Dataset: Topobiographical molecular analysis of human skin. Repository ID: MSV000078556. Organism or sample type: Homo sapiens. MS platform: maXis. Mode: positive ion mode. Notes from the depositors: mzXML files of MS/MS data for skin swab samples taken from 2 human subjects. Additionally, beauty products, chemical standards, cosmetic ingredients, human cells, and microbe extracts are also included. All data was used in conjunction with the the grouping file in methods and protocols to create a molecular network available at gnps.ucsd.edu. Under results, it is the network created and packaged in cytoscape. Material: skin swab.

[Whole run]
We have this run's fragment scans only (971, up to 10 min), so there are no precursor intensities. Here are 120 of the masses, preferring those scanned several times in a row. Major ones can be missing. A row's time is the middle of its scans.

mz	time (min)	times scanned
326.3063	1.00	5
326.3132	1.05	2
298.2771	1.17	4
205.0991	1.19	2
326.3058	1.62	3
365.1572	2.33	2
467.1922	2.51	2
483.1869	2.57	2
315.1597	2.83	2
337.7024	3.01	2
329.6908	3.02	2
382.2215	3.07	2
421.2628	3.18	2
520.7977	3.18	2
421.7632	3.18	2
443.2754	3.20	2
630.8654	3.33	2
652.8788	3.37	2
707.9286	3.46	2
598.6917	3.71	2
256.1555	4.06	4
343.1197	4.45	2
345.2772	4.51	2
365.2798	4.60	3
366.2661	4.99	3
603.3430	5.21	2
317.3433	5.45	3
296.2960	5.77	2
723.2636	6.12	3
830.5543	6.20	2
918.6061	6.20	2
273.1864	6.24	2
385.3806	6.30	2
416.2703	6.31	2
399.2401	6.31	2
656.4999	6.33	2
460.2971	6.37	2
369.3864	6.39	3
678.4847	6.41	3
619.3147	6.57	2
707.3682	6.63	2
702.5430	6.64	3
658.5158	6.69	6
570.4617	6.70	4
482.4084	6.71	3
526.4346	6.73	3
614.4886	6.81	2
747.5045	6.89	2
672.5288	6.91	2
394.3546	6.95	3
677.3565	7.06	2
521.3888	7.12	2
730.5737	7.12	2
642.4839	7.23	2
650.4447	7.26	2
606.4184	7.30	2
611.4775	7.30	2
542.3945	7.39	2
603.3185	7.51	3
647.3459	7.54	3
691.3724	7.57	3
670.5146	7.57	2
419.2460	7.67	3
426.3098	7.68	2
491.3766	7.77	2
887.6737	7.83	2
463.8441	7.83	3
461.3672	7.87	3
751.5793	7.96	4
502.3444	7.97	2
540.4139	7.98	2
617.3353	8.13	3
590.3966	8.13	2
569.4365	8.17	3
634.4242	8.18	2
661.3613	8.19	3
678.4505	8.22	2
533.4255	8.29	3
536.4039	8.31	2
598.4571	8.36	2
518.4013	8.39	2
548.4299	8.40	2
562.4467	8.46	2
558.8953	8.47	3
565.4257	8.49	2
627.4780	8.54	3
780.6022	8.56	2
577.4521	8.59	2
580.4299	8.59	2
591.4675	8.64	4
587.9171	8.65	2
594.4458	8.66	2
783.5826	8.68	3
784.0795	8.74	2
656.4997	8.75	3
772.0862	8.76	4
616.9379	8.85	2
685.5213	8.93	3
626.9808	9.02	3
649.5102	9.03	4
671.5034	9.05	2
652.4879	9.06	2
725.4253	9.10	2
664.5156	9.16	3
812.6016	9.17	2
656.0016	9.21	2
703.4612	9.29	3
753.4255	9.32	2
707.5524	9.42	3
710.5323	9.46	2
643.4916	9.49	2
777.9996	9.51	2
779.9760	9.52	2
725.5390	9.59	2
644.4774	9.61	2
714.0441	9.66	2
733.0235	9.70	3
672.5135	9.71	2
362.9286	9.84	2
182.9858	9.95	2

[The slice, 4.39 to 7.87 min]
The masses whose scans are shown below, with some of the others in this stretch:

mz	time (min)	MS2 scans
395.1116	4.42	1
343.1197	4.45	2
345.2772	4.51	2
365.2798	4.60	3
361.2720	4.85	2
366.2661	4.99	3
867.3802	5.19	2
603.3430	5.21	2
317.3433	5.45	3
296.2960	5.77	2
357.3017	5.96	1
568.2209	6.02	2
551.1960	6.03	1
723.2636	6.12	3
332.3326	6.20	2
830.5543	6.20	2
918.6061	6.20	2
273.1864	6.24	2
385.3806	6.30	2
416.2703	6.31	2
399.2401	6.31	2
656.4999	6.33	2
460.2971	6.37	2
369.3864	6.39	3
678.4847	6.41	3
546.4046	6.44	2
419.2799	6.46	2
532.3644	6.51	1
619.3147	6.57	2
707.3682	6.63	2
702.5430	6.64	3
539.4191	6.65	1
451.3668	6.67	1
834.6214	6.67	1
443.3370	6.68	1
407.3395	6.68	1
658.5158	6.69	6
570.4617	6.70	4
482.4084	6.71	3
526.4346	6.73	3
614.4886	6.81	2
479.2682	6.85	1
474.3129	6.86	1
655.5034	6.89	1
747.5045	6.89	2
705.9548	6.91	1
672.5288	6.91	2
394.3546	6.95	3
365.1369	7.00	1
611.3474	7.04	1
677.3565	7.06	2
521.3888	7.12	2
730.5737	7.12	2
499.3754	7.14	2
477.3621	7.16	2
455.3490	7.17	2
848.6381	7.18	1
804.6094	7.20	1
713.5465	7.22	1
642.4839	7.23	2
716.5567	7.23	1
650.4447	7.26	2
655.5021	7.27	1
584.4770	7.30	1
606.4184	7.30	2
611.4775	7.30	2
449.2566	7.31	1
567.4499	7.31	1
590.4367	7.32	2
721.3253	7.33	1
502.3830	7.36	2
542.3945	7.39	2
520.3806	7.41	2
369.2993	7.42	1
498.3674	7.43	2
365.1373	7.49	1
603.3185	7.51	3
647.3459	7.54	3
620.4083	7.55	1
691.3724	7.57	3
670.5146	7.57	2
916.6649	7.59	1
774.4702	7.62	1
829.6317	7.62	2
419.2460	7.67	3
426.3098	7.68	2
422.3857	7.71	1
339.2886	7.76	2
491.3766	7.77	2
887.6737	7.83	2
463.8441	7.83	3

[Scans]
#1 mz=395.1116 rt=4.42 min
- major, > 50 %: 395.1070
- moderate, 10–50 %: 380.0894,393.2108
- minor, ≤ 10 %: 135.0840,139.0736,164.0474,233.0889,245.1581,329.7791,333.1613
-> Ion formula probably C20H20NaO7+.

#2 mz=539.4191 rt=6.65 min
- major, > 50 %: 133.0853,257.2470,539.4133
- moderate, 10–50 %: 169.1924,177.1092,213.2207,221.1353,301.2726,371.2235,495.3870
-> Likely formula C28H58O9 ([M+H]+, ion C28H59O9+). A better scan would help confirm this.
Assigned peaks: 539.4133: C28H59O9+ (precursor) | 495.3870: C26H55O8+ | 371.2235: C16H35O9+ | 301.2726: C18H37O3+ | 257.2470: C16H33O2+ | 221.1353: C10H21O5+ | 213.2207: C14H29O+ | 177.1092: C8H17O4+ | 169.1924: C12H25+ | 133.0853: C6H13O3+
Candidates for C28H58O9 [M+H]+, with the chance of each: Octaethylene glycol monododecyl ether, CCCCCCCCCCCCOCCOCCOCCOCCOCCOCCOCCOCCO (35%) | none of these (65%)

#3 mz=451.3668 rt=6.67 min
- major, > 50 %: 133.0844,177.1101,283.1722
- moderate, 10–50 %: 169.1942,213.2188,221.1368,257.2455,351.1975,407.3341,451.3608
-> [M+H]+ of C24H50O7; a weak lead is Hexaethylene glycol monododecyl ether, CCCCCCCCCCCCOCCOCCOCCOCCOCCOCCO or something close to it. Class: Organooxygen compounds.
Assigned peaks: 451.3608: C24H51O7+ (precursor) | 407.3341: C22H47O6+ | 283.1722: C12H27O7+ | 257.2455: C16H33O2+ | 213.2188: C14H29O+ | 169.1942: C12H25+
Candidates for C24H50O7 [M+H]+, with the chance of each: Hexaethylene glycol monododecyl ether, CCCCCCCCCCCCOCCOCCOCCOCCOCCOCCO (34%) | none of these (66%)

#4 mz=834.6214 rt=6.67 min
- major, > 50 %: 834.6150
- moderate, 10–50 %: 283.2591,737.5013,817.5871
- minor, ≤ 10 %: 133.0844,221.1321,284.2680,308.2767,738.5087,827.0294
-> Ion formula probably C41H88NO15+. A better scan would help confirm this.

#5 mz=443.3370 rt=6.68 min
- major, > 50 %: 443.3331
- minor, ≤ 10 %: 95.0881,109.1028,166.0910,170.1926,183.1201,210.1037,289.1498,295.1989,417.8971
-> Ion formula probably C23H48NaO6+. This ion alone may not settle the call.

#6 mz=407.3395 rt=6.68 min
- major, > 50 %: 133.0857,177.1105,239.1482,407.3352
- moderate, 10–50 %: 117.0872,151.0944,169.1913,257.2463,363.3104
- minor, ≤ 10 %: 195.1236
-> [M+H]+ of C22H46O6; a weak lead is Laureth-5, CCCCCCCCCCCCOCCOCCOCCOCCOCCO or something close to it. Class: Organooxygen compounds.
Assigned peaks: 407.3352: C22H47O6+ (precursor) | 363.3104: C20H43O5+ | 257.2463: C16H33O2+ | 239.1482: C10H23O6+ | 195.1236: C8H19O5+ | 151.0944: C6H15O4+

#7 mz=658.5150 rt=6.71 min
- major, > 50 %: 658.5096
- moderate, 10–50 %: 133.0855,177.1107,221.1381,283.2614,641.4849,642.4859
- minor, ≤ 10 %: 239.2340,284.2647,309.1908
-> Ion formula probably C33H72NO11+. A better scan would help confirm this.
Assigned peaks: 658.5096: C33H72NO11+ (precursor) | 641.4849: C33H69O11+ | 309.1908: C14H29O7+ | 283.2614: C18H35O2+ | 239.2340: C16H31O+ | 221.1381: C10H21O5+ | 177.1107: C8H17O4+ | 133.0855: C6H13O3+

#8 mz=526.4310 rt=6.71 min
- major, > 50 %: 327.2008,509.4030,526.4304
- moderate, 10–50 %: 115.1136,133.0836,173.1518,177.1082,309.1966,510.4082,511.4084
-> Likely formula C27H56O8 ([M+NH4]+, ion C27H60NO8+). A better scan would help confirm this.
Assigned peaks: 526.4304: C27H60NO8+ (precursor) | 509.4030: C27H57O8+ | 327.2008: C14H31O8+ | 173.1518: C10H21O2+
Candidates for C27H56O8 [M+NH4]+, with the chance of each: CCCCCCCCCCCCCOCCOCCOCCOCCOCCOCCOCCO (18%) | CC(C)CCCCCCCCCCOCCOCCOCCOCCOCCOCCOCCO (13%) | none of these (69%)

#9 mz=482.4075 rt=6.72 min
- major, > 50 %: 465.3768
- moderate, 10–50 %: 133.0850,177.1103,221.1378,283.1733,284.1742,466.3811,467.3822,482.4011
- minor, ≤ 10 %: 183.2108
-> Ion formula probably C25H56NO7+. This ion alone may not settle the call.
Assigned peaks: 482.4011: C25H56NO7+ (precursor) | 465.3768: C25H53O7+ | 283.1733: C12H27O7+ | 183.2108: C13H27+

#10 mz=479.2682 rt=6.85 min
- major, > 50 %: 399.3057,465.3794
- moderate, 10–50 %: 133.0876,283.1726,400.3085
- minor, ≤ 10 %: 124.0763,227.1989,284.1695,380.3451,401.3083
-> Likely formula C21H44O8S ([M+Na]+, ion C21H44NaO8S+).
Assigned peaks: 399.3057: C21H44NaO5+ | 283.1726: C12H27O7+ | 227.1989: C14H27O2+
Candidates for C21H44O8S [M+Na]+, with the chance of each: CCCCCCCCCCCCCOCCOCCOCCOCCOS(=O)(=O)O (53%) | none of these (47%)

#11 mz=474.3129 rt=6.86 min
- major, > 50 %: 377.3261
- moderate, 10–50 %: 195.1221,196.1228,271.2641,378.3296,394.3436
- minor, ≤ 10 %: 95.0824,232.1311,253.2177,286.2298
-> Elutes with scan 10, and together they fit one molecule, C21H44O8S, as [M+Na]+ there and [M+NH4]+ here. So this ion is probably C21H48NO8S+.
Assigned peaks: 377.3261: C21H45O5+ | 271.2641: C17H35O2+ | 253.2177: C16H29O2+ | 232.1311: C14H18NO2+ | 195.1221: C8H19O5+
Candidates for C21H44O8S [M+NH4]+, with the chance of each: CCCCCCCCCCCCCOCCOCCOCCOCCOS(=O)(=O)O (32%) | none of these (68%)

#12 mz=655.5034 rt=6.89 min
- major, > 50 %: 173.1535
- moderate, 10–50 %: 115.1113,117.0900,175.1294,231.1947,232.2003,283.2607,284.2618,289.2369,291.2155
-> Ion formula probably C34H71O11+. A better scan would help confirm this.
Assigned peaks: 291.2155: C15H31O5+ | 289.2369: C16H33O4+ | 283.2607: C18H35O2+ | 231.1947: C13H27O3+ | 173.1535: C10H21O2+ | 117.0900: C6H13O2+ | 115.1113: C7H15O+
Candidates for C34H70O11 [M+H]+, with the chance of each: CCCCOC(C)COC(C)COC(C)COC(C)COC(C)COC(C)COC(C)COC(C)COC(C)COC(C)CO (14%) | CCCCOCC(C)OCC(C)OCC(C)OCC(C)OCC(C)OCC(C)OCC(C)OCC(C)OCC(C)OCC(C)O (in silico) (4%) | none of these (82%)

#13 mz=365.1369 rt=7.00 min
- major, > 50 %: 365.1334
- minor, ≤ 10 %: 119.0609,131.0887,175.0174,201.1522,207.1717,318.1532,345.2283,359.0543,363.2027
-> The ion is C20H22NaO5+. This ion alone may not settle the call.

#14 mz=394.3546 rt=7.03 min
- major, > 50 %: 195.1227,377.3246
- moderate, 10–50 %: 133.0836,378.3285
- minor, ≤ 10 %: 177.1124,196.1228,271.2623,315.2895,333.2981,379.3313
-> Likely formula C21H44O5 ([M+NH4]+, ion C21H48NO5+).
Assigned peaks: 377.3246: C21H45O5+ | 333.2981: C19H41O4+ | 315.2895: C19H39O3+ | 195.1227: C8H19O5+
Candidates for C21H44O5 [M+NH4]+, with the chance of each: 2-[2-[2-(2-tridecoxyethoxy)ethoxy]ethoxy]ethanol, CCCCCCCCCCCCCOCCOCCOCCOCCO (10%) | none of these (90%)

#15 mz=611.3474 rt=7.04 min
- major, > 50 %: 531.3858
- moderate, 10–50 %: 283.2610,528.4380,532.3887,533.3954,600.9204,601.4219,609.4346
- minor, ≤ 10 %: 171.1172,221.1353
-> Ion formula probably C27H56NaO11S+. A better scan would help confirm this.
Assigned peaks: 531.3858: C27H56NaO8+ | 283.2610: C18H35O2+
Candidates for C27H56O11S [M+Na]+, with the chance of each: CCCCCCCCCCCCCOCCOCCOCCOCCOCCOCCOCCOS(=O)(=O)O (32%) | none of these (68%)

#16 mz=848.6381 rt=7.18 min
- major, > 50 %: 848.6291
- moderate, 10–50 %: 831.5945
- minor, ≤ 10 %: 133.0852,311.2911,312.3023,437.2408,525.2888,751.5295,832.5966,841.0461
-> Ion formula probably C42H90NO15+. A better scan would help confirm this.

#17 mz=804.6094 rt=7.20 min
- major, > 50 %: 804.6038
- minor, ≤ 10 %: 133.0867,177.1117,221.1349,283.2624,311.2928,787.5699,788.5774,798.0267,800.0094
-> The ion is C40H86NO14+. A better scan would help confirm this.

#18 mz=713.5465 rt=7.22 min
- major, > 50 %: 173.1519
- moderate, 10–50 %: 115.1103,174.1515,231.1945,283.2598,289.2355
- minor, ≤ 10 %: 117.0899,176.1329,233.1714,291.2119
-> Likely formula C37H76O12 ([M+H]+, ion C37H77O12+). Class: Organooxygen compounds.
Assigned peaks: 289.2355: C16H33O4+ | 283.2598: C18H35O2+ | 233.1714: C12H25O4+ | 231.1945: C13H27O3+ | 173.1519: C10H21O2+ | 117.0899: C6H13O2+ | 115.1103: C7H15O+
Candidates for C37H76O12 [M+H]+, with the chance of each: CCCCOCC(C)OCC(C)OCC(C)OCC(C)OCC(C)OCC(C)OCC(C)OCC(C)OCC(C)OCC(C)OCC(C)O (21%) | CCCCOC(C)COC(C)COC(C)COC(C)COC(C)COC(C)COC(C)COC(C)COC(C)COC(C)COC(C)CO (15%) | CCCCOCCCOCCCOCCCOCCCOCCCOCCCOCCCOCCCOCCCOCCCOCCCO (3%) | none of these (61%)

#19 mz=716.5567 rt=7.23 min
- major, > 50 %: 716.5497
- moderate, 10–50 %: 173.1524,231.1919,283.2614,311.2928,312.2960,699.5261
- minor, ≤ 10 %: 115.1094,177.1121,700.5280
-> Ion formula probably C36H78NO12+. A better scan would help confirm this.
Assigned peaks: 716.5497: C36H78NO12+ (precursor) | 699.5261: C36H75O12+ | 311.2928: C20H39O2+ | 283.2614: C18H35O2+ | 231.1919: C13H27O3+ | 177.1121: C8H17O4+ | 173.1524: C10H21O2+ | 115.1094: C7H15O+
Candidates for C36H74O12 [M+NH4]+, with the chance of each: CCCCCCCCCCCCCCOCCOCCOCCOCCOCCOCCOCCOCCOCCOCCOCCO (24%) | none of these (76%)

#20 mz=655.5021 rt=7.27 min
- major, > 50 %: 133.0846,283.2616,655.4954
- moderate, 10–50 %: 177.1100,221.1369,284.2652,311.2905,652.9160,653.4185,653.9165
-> Ion formula probably C34H71O11+. A better scan would help confirm this.
Assigned peaks: 655.4954: C34H71O11+ (precursor) | 311.2905: C20H39O2+ | 283.2616: C18H35O2+ | 221.1369: C10H21O5+ | 177.1100: C8H17O4+ | 133.0846: C6H13O3+
Candidates for C34H70O11 [M+H]+, with the chance of each: CCCCCCCCCCCCCCOCCOCCOCCOCCOCCOCCOCCOCCOCCOCCO (24%) | none of these (76%)

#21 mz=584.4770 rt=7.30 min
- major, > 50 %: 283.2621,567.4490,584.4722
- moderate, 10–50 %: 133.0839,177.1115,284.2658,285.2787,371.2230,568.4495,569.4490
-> Likely formula C30H62O9 ([M+NH4]+, ion C30H66NO9+). A better scan would help confirm this.
Assigned peaks: 584.4722: C30H66NO9+ (precursor) | 567.4490: C30H63O9+ | 371.2230: C16H35O9+ | 285.2787: C18H37O2+ | 283.2621: C18H35O2+ | 177.1115: C8H17O4+ | 133.0839: C6H13O3+
Candidates for C30H62O9 [M+NH4]+, with the chance of each: CCCCCCCCCCCCCCOCCOCCOCCOCCOCCOCCOCCOCCO (41%) | none of these (59%)

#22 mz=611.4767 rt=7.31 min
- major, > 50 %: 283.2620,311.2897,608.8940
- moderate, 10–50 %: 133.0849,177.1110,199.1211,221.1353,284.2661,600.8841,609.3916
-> Ion formula probably C32H67O10+. A better scan would help confirm this.
Assigned peaks: 311.2897: C20H39O2+ | 283.2620: C18H35O2+ | 221.1353: C10H21O5+ | 177.1110: C8H17O4+ | 133.0849: C6H13O3+
Candidates for C32H66O10 [M+H]+, with the chance of each: CCCCCCCCCCCCCCOCCOCCOCCOCCOCCOCCOCCOCCOCCO (26%) | CCCCCCCCCCCCOCCCCOCCOCCOCCOCCOCCOCCOCCOCCO (3%) | none of these (71%)

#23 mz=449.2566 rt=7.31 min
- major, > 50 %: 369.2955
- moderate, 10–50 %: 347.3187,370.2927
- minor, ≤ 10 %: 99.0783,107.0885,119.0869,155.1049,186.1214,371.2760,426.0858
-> Likely 2-[2-(2-tetradecoxyethoxy)ethoxy]ethyl hydrogen sulfate, CCCCCCCCCCCCCCOCCOCCOCCOS(=O)(=O)O or a close isomer (C20H42O7S, [M+Na]+). Class: Organic sulfuric acids and derivatives. A better scan would help confirm this.
Assigned peaks: 371.2760: C19H40NaO5+ | 369.2955: C20H42NaO4+ | 119.0869: C6H15S+ | 99.0783: C6H11O+

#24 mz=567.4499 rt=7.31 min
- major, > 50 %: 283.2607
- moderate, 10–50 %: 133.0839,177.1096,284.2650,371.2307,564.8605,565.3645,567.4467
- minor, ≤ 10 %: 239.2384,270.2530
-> Elutes with scan 21, and together they fit one molecule, C30H62O9, as [M+NH4]+ there and [M+H]+ here. That would make the ion C30H63O9+.
Assigned peaks: 567.4467: C30H63O9+ (precursor) | 283.2607: C18H35O2+ | 239.2384: C16H31O+ | 177.1096: C8H17O4+ | 133.0839: C6H13O3+
Candidates for C30H62O9 [M+H]+, with the chance of each: CCCCCCCCCCCCCCOCCOCCOCCOCCOCCOCCOCCOCCO (35%) | CC(C)(C)OCCCCCCCCCCCCOCCOCCOCCOCCOCCOCCOCCO (5%) | CCCCCCCCCCCCOCC(C)OCC(C)OCCOCCOCCOCCOCCOCCO (3%) | none of these (57%)

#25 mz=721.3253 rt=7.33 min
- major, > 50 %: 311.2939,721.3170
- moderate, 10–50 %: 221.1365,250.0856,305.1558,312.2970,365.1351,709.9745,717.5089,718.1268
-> Ion formula probably C38H50NaO12+. A better scan would help confirm this.

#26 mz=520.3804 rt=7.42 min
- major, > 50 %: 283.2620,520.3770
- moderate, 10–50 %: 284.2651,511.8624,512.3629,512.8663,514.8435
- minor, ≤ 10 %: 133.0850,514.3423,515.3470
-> Ion formula probably C25H55NNaO8+. This ion alone may not settle the call.
Assigned peaks: 520.3770: C25H55NNaO8+ (precursor) | 283.2620: C18H35O2+ | 133.0850: C6H13O3+

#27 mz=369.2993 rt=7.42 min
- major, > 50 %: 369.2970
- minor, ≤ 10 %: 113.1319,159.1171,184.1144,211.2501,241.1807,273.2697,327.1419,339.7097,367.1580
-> Ion formula probably C22H41O4+.

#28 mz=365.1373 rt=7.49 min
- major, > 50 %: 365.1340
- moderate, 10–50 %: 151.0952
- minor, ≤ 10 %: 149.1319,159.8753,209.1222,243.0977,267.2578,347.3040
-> Tentatively Di(propylene glycol) dibenzoate, CC(COCC(C)OC(=O)c1ccccc1)OC(=O)c1ccccc1 (C20H22O5, [M+Na]+). Class: Benzene and substituted derivatives. This ion alone may not settle the call.
Assigned peaks: 365.1340: C20H22NaO5+ (precursor) | 151.0952: C6H15O4+ | 149.1319: C11H17+

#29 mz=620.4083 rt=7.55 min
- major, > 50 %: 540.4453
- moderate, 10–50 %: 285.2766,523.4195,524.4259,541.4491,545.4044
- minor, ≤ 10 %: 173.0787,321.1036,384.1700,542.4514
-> Ion formula probably C28H62NO11S+. This ion alone may not settle the call.

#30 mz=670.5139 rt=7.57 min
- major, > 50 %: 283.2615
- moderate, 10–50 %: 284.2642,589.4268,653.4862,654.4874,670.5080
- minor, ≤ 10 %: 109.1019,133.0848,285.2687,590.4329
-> [M+NH4]+ of C34H68O11; a weak lead is CCCCCCCCCCCCCCCC(=O)OCCOCCOCCOCCOCCOCCOCCOCCOCCO or something close to it. A better scan would help confirm this.
Assigned peaks: 670.5080: C34H72NO11+ (precursor) | 653.4862: C34H69O11+ | 589.4268: C32H61O9+ | 283.2615: C18H35O2+

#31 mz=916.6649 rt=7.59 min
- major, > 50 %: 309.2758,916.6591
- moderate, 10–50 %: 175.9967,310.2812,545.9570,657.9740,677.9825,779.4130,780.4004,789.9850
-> Ion formula probably C50H95NO11P+. This ion alone may not settle the call.

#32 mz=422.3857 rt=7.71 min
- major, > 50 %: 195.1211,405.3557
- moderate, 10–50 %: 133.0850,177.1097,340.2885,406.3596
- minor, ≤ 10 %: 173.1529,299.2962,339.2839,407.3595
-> Ion formula probably C23H52NO5+. A better scan would help confirm this.
Assigned peaks: 405.3557: C23H49O5+ | 195.1211: C8H19O5+ | 173.1529: C10H21O2+
Candidates for C23H48O5 [M+NH4]+, with the chance of each: 2-[2-[2-(2-pentadecoxyethoxy)ethoxy]ethoxy]ethanol, CCCCCCCCCCCCCCCOCCOCCOCCOCCO (24%) | none of these (76%)

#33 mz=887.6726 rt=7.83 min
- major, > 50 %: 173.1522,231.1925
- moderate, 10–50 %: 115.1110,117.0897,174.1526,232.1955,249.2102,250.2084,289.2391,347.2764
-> Ion formula probably C46H95O15+. Class: Organooxygen compounds.
Assigned peaks: 347.2764: C19H39O5+ | 289.2391: C16H33O4+ | 231.1925: C13H27O3+ | 173.1522: C10H21O2+ | 117.0897: C6H13O2+ | 115.1110: C7H15O+
Candidates for C46H94O15 [M+H]+, with the chance of each: CCCCOCC(C)OCC(C)OCC(C)OCC(C)OCC(C)OCC(C)OCC(C)OCC(C)OCC(C)OCC(C)OCC(C)OCC(C)OCC(C)OCC(C)O (32%) | CCCCOC(C)COC(C)COC(C)COC(C)COC(C)COC(C)COC(C)COC(C)COC(C)COC(C)COC(C)COC(C)COC(C)COC(C)CO (27%) | none of these (41%)

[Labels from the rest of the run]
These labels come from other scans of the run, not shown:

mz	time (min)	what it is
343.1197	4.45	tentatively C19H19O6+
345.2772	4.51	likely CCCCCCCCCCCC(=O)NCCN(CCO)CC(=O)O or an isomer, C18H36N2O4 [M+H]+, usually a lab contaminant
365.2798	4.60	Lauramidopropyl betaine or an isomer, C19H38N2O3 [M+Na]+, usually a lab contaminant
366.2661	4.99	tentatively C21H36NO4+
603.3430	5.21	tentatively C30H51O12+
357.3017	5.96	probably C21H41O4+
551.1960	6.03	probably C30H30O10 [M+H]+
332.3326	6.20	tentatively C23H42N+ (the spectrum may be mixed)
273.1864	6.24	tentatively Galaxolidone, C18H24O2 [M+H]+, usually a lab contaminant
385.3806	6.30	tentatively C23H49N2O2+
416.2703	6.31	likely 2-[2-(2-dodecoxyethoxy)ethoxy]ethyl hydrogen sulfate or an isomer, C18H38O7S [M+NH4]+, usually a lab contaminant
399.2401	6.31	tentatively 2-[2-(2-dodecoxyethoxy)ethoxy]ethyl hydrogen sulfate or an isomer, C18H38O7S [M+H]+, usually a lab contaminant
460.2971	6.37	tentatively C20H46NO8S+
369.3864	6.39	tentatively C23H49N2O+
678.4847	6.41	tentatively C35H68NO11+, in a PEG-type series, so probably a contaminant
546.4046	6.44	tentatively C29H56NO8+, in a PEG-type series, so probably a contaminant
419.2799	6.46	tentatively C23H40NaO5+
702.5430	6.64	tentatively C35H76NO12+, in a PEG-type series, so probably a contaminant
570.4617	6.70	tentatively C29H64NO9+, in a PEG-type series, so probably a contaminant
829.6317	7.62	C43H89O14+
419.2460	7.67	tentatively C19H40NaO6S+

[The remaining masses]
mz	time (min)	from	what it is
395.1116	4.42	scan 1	tentatively C20H20NaO7+
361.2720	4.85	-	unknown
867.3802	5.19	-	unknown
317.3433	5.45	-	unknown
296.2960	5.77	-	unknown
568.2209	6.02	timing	probably [M+NH4]+ of the molecule that gives 551.1960 (C30H30O10)
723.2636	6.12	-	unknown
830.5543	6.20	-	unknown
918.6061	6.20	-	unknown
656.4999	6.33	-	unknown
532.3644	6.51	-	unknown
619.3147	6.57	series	probably an ethoxylated polymer, in a series 44.026 Da apart in neutral mass
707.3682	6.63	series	probably an ethoxylated polymer, in a series 44.026 Da apart in neutral mass
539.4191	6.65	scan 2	probably C28H58O9 [M+H]+, in a PEG-type series, so probably a contaminant
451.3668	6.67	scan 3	tentatively Hexaethylene glycol monododecyl ether or an isomer, C24H50O7 [M+H]+, usually a lab contaminant
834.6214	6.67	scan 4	tentatively C41H88NO15+
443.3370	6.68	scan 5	tentatively C23H48NaO6+
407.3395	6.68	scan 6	tentatively Laureth-5 or an isomer, C22H46O6 [M+H]+, usually a lab contaminant
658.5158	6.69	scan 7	tentatively C33H72NO11+, in a PEG-type series, so probably a contaminant
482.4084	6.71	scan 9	tentatively C25H56NO7+, in a PEG-type series, so probably a contaminant
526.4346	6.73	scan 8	probably C27H56O8 [M+NH4]+, in a PEG-type series, so probably a contaminant
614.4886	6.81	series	probably an ethoxylated polymer, in a series 44.026 Da apart in neutral mass
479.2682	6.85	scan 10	probably C21H44O8S [M+Na]+
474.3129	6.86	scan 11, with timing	probably [M+NH4]+ of the molecule that gives 479.2682 (C21H44O8S)
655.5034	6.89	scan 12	tentatively C34H71O11+
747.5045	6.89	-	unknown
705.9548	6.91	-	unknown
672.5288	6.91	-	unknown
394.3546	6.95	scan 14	probably C21H44O5 [M+NH4]+, in a PEG-type series, so probably a contaminant
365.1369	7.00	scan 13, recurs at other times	probably C20H22NaO5+ (perhaps background, or a peak's tail)
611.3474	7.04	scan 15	tentatively C27H56NaO11S+
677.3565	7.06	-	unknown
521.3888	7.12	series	probably an ethoxylated polymer, in a series 44.026 Da apart in neutral mass
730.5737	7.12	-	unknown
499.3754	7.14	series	probably an ethoxylated polymer, in a series 44.026 Da apart in neutral mass
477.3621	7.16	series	probably an ethoxylated polymer, in a series 44.026 Da apart in neutral mass
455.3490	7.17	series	probably an ethoxylated polymer, in a series 44.026 Da apart in neutral mass
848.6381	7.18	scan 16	tentatively C42H90NO15+
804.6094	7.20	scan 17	probably C40H86NO14+
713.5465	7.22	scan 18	probably C37H76O12 [M+H]+
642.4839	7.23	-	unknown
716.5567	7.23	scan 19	tentatively C36H78NO12+
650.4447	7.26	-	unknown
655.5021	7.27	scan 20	tentatively C34H71O11+
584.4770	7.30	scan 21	probably C30H62O9 [M+NH4]+
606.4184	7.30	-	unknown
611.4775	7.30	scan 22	tentatively C32H67O10+
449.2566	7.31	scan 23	likely 2-[2-(2-tetradecoxyethoxy)ethoxy]ethyl hydrogen sulfate or an isomer, C20H42O7S [M+Na]+, usually a lab contaminant
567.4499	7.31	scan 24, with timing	probably [M+H]+ of the molecule that gives 584.4770 (C30H62O9)
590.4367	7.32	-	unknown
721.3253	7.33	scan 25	tentatively C38H50NaO12+
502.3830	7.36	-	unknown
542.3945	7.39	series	probably an ethoxylated polymer, in a series 44.026 Da apart in neutral mass
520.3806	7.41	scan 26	tentatively C25H55NNaO8+, in a PEG-type series, so probably a contaminant
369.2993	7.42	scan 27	tentatively C22H41O4+
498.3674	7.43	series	probably an ethoxylated polymer, in a series 44.026 Da apart in neutral mass
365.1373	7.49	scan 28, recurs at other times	tentatively Di(propylene glycol) dibenzoate, C20H22O5 [M+Na]+, usually a lab contaminant (perhaps background, or a peak's tail)
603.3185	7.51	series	probably an ethoxylated polymer, in a series 44.026 Da apart in neutral mass
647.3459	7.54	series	probably an ethoxylated polymer, in a series 44.026 Da apart in neutral mass
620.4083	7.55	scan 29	tentatively C28H62NO11S+
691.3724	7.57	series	probably an ethoxylated polymer, in a series 44.026 Da apart in neutral mass
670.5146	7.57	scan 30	tentatively CCCCCCCCCCCCCCCC(=O)OCCOCCOCCOCCOCCOCCOCCOCCOCCO or an isomer, C34H68O11 [M+NH4]+, usually a lab contaminant
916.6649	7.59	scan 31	tentatively C50H95NO11P+
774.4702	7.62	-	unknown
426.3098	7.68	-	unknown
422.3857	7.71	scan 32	tentatively C23H52NO5+
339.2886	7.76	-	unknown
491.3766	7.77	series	probably an ethoxylated polymer, in a series 44.026 Da apart in neutral mass
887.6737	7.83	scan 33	tentatively C46H95O15+
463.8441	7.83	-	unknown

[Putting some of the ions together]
- At 6.03 min, 2 masses probably come from one molecule, C30H30O10: 551.1960 [M+H]+ and 568.2209 [M+NH4]+.
- At 6.85 min, 2 masses probably come from one molecule, C21H44O8S: 479.2682 [M+Na]+ and 474.3129 [M+NH4]+.
- At 7.30 min, 2 masses probably come from one molecule, C30H62O9: 584.4770 [M+NH4]+ and 567.4499 [M+H]+.